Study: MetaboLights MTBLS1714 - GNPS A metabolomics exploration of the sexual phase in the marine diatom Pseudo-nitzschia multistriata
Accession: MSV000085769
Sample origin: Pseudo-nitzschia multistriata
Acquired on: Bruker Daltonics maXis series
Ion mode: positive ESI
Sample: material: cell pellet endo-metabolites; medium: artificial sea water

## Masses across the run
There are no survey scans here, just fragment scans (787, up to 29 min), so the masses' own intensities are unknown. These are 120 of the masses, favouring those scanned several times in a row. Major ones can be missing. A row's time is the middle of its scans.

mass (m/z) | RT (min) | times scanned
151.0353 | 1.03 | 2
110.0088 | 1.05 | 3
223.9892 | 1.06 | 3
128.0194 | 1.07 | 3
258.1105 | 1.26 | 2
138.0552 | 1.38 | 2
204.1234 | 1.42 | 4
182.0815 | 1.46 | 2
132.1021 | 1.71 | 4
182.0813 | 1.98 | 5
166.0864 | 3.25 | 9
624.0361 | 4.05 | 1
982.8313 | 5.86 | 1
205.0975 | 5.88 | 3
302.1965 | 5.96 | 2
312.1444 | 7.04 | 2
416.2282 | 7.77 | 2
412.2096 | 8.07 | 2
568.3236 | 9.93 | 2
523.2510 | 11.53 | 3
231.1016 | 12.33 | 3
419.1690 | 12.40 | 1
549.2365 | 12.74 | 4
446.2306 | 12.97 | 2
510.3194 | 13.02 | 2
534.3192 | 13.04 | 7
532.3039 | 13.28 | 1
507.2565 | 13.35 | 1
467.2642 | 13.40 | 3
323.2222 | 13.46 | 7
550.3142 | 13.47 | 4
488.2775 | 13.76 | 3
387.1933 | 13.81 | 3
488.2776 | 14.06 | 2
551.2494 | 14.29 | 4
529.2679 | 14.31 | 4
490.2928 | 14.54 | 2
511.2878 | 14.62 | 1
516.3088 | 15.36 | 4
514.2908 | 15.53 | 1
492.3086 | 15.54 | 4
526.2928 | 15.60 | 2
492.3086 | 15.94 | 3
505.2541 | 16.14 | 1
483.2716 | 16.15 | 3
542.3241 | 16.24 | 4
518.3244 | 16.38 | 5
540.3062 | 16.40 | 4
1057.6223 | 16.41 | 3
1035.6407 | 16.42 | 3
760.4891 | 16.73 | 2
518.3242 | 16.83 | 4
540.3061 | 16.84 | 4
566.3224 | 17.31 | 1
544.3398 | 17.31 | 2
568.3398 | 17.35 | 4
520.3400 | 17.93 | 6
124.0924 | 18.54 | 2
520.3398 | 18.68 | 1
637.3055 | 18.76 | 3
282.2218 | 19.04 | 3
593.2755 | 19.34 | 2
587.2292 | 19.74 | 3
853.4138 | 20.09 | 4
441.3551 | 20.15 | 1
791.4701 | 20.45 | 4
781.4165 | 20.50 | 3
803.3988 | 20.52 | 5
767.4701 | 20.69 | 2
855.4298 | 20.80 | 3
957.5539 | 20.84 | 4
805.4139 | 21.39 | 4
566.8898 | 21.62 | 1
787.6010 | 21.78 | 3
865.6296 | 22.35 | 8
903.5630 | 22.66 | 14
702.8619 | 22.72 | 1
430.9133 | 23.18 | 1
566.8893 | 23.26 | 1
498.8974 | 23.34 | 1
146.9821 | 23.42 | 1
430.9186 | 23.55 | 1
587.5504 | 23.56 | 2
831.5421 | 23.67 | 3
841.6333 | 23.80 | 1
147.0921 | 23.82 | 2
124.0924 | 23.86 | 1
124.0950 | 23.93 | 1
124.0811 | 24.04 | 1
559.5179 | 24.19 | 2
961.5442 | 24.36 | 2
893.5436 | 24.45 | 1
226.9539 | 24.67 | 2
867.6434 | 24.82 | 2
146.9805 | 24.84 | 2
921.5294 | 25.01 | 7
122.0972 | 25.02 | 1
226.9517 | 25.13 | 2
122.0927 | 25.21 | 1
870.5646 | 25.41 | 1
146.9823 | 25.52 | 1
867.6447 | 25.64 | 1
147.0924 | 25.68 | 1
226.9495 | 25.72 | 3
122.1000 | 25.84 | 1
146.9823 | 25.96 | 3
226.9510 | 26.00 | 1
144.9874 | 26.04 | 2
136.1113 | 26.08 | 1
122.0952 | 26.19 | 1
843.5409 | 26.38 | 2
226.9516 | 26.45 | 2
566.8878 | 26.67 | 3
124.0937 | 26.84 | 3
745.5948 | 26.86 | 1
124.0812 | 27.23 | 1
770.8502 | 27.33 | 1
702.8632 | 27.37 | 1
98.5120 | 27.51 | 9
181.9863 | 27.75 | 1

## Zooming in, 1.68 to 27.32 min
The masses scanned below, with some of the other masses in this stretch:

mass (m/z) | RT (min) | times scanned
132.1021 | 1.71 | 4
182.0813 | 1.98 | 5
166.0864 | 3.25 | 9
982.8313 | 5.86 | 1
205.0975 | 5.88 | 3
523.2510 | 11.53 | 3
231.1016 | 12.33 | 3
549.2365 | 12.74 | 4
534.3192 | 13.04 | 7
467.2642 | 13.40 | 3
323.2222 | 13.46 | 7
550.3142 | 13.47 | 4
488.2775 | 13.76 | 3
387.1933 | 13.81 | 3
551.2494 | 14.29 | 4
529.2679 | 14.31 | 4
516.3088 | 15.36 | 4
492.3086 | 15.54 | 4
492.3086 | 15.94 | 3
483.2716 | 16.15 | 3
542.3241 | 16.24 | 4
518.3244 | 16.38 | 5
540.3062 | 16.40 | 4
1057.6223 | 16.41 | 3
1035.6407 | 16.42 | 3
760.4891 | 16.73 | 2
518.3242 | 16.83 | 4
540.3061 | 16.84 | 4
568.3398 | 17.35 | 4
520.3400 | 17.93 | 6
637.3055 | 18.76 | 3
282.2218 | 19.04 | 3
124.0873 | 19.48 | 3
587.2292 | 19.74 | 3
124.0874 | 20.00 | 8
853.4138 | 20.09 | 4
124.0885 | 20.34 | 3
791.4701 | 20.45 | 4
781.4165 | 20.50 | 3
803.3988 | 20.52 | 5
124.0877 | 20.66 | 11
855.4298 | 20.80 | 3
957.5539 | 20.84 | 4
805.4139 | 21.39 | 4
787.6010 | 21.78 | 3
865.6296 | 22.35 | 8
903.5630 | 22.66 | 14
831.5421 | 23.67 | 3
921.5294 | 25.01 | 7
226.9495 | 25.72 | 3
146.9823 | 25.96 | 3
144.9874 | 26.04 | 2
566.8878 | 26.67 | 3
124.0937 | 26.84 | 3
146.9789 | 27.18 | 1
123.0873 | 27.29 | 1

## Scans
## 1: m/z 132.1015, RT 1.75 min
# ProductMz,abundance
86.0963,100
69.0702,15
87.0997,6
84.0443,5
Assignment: Mass differences fit CH2O2 to 86.0963. Assigned product ions: 86.0963 C5H12N+, 69.0702 C5H9+. [M+H]+ of C6H13NO2; a weak lead is Leucine, CC(C)CC(N)C(=O)O or something close to it. Confidence 0.62. Class: Carboxylic acids and derivatives.

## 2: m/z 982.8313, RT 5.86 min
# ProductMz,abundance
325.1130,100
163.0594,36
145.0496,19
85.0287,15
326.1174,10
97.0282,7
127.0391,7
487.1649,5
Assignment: Low-mass fragments fit 145.0496 C6H9O4+, 127.0391 C6H7O3+, 97.0282 C5H5O2+, 85.0287 C4H5O2+.

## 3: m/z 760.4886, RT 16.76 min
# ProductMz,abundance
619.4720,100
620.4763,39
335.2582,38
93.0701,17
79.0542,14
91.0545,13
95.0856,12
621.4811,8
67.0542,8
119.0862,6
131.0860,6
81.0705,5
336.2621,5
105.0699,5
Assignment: Assigned product ions: 335.2582 C21H35O3+, 93.0701 C7H9+, 91.0545 C7H7+, 79.0542 C6H7+. PE 38:8, C43H70NO8P, [M+H]+; phosphatidylethanolamine by its class-specific fragments.

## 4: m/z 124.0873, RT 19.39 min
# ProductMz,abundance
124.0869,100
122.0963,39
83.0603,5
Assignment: Best ion formula, uncertain: C6H10N3+.

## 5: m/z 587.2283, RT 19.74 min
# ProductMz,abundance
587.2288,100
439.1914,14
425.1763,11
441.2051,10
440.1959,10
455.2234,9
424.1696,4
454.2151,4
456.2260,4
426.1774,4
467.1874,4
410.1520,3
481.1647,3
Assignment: Mass differences fit C6H10O5 to 425.1763.

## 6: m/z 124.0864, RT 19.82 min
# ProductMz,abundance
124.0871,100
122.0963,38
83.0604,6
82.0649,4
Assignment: Fragment formulas: 83.0604 C4H7N2+, 82.0649 C5H8N+. C6H10N3+; most likely C6H9N3 as [M+H]+. No structure assigned.

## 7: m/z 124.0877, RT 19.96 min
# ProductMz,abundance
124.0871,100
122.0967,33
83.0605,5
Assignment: Best ion formula, uncertain: C6H10N3+.

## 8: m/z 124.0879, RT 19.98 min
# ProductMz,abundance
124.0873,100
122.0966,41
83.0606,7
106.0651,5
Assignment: C6H10N3+; most likely C6H9N3 as [M+H]+. No structure assigned.

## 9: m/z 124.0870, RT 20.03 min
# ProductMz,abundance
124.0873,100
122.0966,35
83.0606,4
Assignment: Best ion formula, uncertain: C6H10N3+.

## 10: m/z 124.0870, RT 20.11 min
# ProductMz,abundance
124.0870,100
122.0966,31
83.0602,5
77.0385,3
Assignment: Best ion formula, uncertain: C6H10N3+.

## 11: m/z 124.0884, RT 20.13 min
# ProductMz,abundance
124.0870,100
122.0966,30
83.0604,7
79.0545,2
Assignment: C6H10N3+; most likely C6H9N3 as [M+H]+. No structure assigned.

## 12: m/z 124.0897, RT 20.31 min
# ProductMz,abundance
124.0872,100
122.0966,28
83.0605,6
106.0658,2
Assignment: Best ion formula, uncertain: C6H10N3+.

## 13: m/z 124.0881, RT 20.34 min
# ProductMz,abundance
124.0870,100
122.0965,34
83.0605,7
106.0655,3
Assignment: C6H10N3+; most likely C6H9N3 as [M+H]+. No structure assigned.

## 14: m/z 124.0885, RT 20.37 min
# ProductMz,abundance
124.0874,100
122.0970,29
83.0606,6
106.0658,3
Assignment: C6H10N3+; most likely C6H9N3 as [M+H]+. No structure assigned.

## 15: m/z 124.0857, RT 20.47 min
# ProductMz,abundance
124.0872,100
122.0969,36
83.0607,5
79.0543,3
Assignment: C6H10N3+; most likely C6H9N3 as [M+H]+. No structure assigned.

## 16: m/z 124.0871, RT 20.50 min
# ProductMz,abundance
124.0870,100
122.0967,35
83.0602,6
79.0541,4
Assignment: Best ion formula, uncertain: C6H10N3+.

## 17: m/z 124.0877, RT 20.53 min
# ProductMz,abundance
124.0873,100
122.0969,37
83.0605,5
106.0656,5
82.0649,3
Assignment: Best ion formula, uncertain: C6H10N3+.

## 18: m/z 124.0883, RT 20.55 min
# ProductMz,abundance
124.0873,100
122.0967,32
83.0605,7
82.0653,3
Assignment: Best ion formula, uncertain: C6H10N3+.

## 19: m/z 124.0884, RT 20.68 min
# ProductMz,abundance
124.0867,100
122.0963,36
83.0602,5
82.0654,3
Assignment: Best ion formula, uncertain: C6H10N3+.

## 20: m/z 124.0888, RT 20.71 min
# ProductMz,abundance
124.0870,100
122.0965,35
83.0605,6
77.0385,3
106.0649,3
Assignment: C6H10N3+; most likely C6H9N3 as [M+H]+. No structure assigned.

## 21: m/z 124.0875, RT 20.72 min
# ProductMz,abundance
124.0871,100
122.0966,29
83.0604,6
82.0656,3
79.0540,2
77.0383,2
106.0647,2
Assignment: Best ion formula, uncertain: C6H10N3+.

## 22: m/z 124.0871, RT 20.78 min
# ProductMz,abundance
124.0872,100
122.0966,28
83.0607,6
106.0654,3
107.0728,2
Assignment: Best ion formula, uncertain: C6H10N3+. This scan alone may not settle the call.

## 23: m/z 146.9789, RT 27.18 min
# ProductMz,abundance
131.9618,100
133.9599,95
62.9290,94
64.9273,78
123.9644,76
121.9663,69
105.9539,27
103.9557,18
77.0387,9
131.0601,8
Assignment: Reads as inorganic or metal-containing ion. Confidence 0.80.

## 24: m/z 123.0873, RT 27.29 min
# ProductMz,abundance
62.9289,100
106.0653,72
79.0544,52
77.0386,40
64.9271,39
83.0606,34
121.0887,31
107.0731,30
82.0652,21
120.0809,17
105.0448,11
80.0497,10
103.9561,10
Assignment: No annotation.

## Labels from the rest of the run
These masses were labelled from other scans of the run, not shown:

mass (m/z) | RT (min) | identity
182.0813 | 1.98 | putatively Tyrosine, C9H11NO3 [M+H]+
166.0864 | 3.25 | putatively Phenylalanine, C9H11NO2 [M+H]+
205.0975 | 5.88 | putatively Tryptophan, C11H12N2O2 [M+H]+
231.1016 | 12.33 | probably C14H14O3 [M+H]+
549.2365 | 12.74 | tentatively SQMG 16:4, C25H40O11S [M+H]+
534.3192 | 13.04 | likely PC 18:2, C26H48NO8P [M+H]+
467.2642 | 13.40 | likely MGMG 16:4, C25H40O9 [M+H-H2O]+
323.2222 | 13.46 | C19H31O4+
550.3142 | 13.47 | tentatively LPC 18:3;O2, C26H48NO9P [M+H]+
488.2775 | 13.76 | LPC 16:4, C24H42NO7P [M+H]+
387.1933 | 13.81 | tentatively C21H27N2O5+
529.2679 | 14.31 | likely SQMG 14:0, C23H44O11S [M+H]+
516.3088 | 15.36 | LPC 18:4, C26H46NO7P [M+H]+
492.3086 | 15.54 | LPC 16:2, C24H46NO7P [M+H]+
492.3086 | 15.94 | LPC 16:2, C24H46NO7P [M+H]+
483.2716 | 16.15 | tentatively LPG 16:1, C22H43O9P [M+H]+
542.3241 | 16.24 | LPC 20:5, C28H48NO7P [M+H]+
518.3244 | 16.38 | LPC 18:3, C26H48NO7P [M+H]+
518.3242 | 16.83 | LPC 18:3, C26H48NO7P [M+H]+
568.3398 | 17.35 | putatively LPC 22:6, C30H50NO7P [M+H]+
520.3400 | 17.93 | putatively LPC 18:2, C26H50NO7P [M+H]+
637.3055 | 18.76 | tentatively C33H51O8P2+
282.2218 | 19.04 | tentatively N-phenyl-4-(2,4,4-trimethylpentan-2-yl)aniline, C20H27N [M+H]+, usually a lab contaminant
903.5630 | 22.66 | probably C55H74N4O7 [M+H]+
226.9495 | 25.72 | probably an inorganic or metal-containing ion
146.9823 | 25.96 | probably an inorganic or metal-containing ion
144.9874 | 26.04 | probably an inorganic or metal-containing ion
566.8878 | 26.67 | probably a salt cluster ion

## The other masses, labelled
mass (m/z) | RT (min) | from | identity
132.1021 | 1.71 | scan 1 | tentatively Leucine or an isomer, C6H13NO2 [M+H]+
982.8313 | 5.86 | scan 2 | not assigned
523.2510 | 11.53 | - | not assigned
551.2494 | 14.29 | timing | probably [M+Na]+ of the molecule that gives 529.2679 (likely SQMG 14:0)
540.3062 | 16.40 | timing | probably [M+Na]+ of the molecule that gives 518.3244 (LPC 18:3)
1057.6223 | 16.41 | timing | probably [2M+Na]+ of the molecule that gives 518.3244 (LPC 18:3)
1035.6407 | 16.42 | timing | probably [2M+H]+ of the molecule that gives 518.3244 (LPC 18:3)
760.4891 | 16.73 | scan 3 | PE 38:8, C43H70NO8P [M+H]+
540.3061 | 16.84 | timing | probably [M+Na]+ of the molecule that gives 518.3242 (LPC 18:3)
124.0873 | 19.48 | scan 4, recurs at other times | tentatively C6H10N3+ (perhaps background, or a peak's tail)
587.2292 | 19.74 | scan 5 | not assigned
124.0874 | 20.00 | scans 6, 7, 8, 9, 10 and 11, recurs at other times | probably C6H9N3 [M+H]+ (perhaps background, or a peak's tail)
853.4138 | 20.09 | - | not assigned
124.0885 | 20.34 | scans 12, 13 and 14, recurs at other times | probably C6H9N3 [M+H]+ (perhaps background, or a peak's tail)
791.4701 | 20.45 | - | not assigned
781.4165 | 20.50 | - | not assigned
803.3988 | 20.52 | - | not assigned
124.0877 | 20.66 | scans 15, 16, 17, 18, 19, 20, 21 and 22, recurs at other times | probably C6H9N3 [M+H]+ (perhaps background, or a peak's tail)
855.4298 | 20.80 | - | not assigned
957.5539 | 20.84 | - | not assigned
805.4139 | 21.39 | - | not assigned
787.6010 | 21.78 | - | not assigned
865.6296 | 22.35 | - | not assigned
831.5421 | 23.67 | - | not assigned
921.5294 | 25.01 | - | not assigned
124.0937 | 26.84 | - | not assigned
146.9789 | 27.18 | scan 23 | probably an inorganic or metal-containing ion
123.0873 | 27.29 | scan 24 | not assigned

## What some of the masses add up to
- At 14.31 min, 2 masses probably come from one molecule, likely SQMG 14:0 (C23H44O11S): 529.2679 [M+H]+ and 551.2494 [M+Na]+.
- At 16.38 min, 4 masses probably come from one molecule, LPC 18:3 (C26H48NO7P): 518.3244 [M+H]+, 540.3062 [M+Na]+, 1035.6407 [2M+H]+ and 1057.6223 [2M+Na]+.
- At 16.83 min, 2 masses probably come from one molecule, LPC 18:3 (C26H48NO7P): 518.3242 [M+H]+ and 540.3061 [M+Na]+.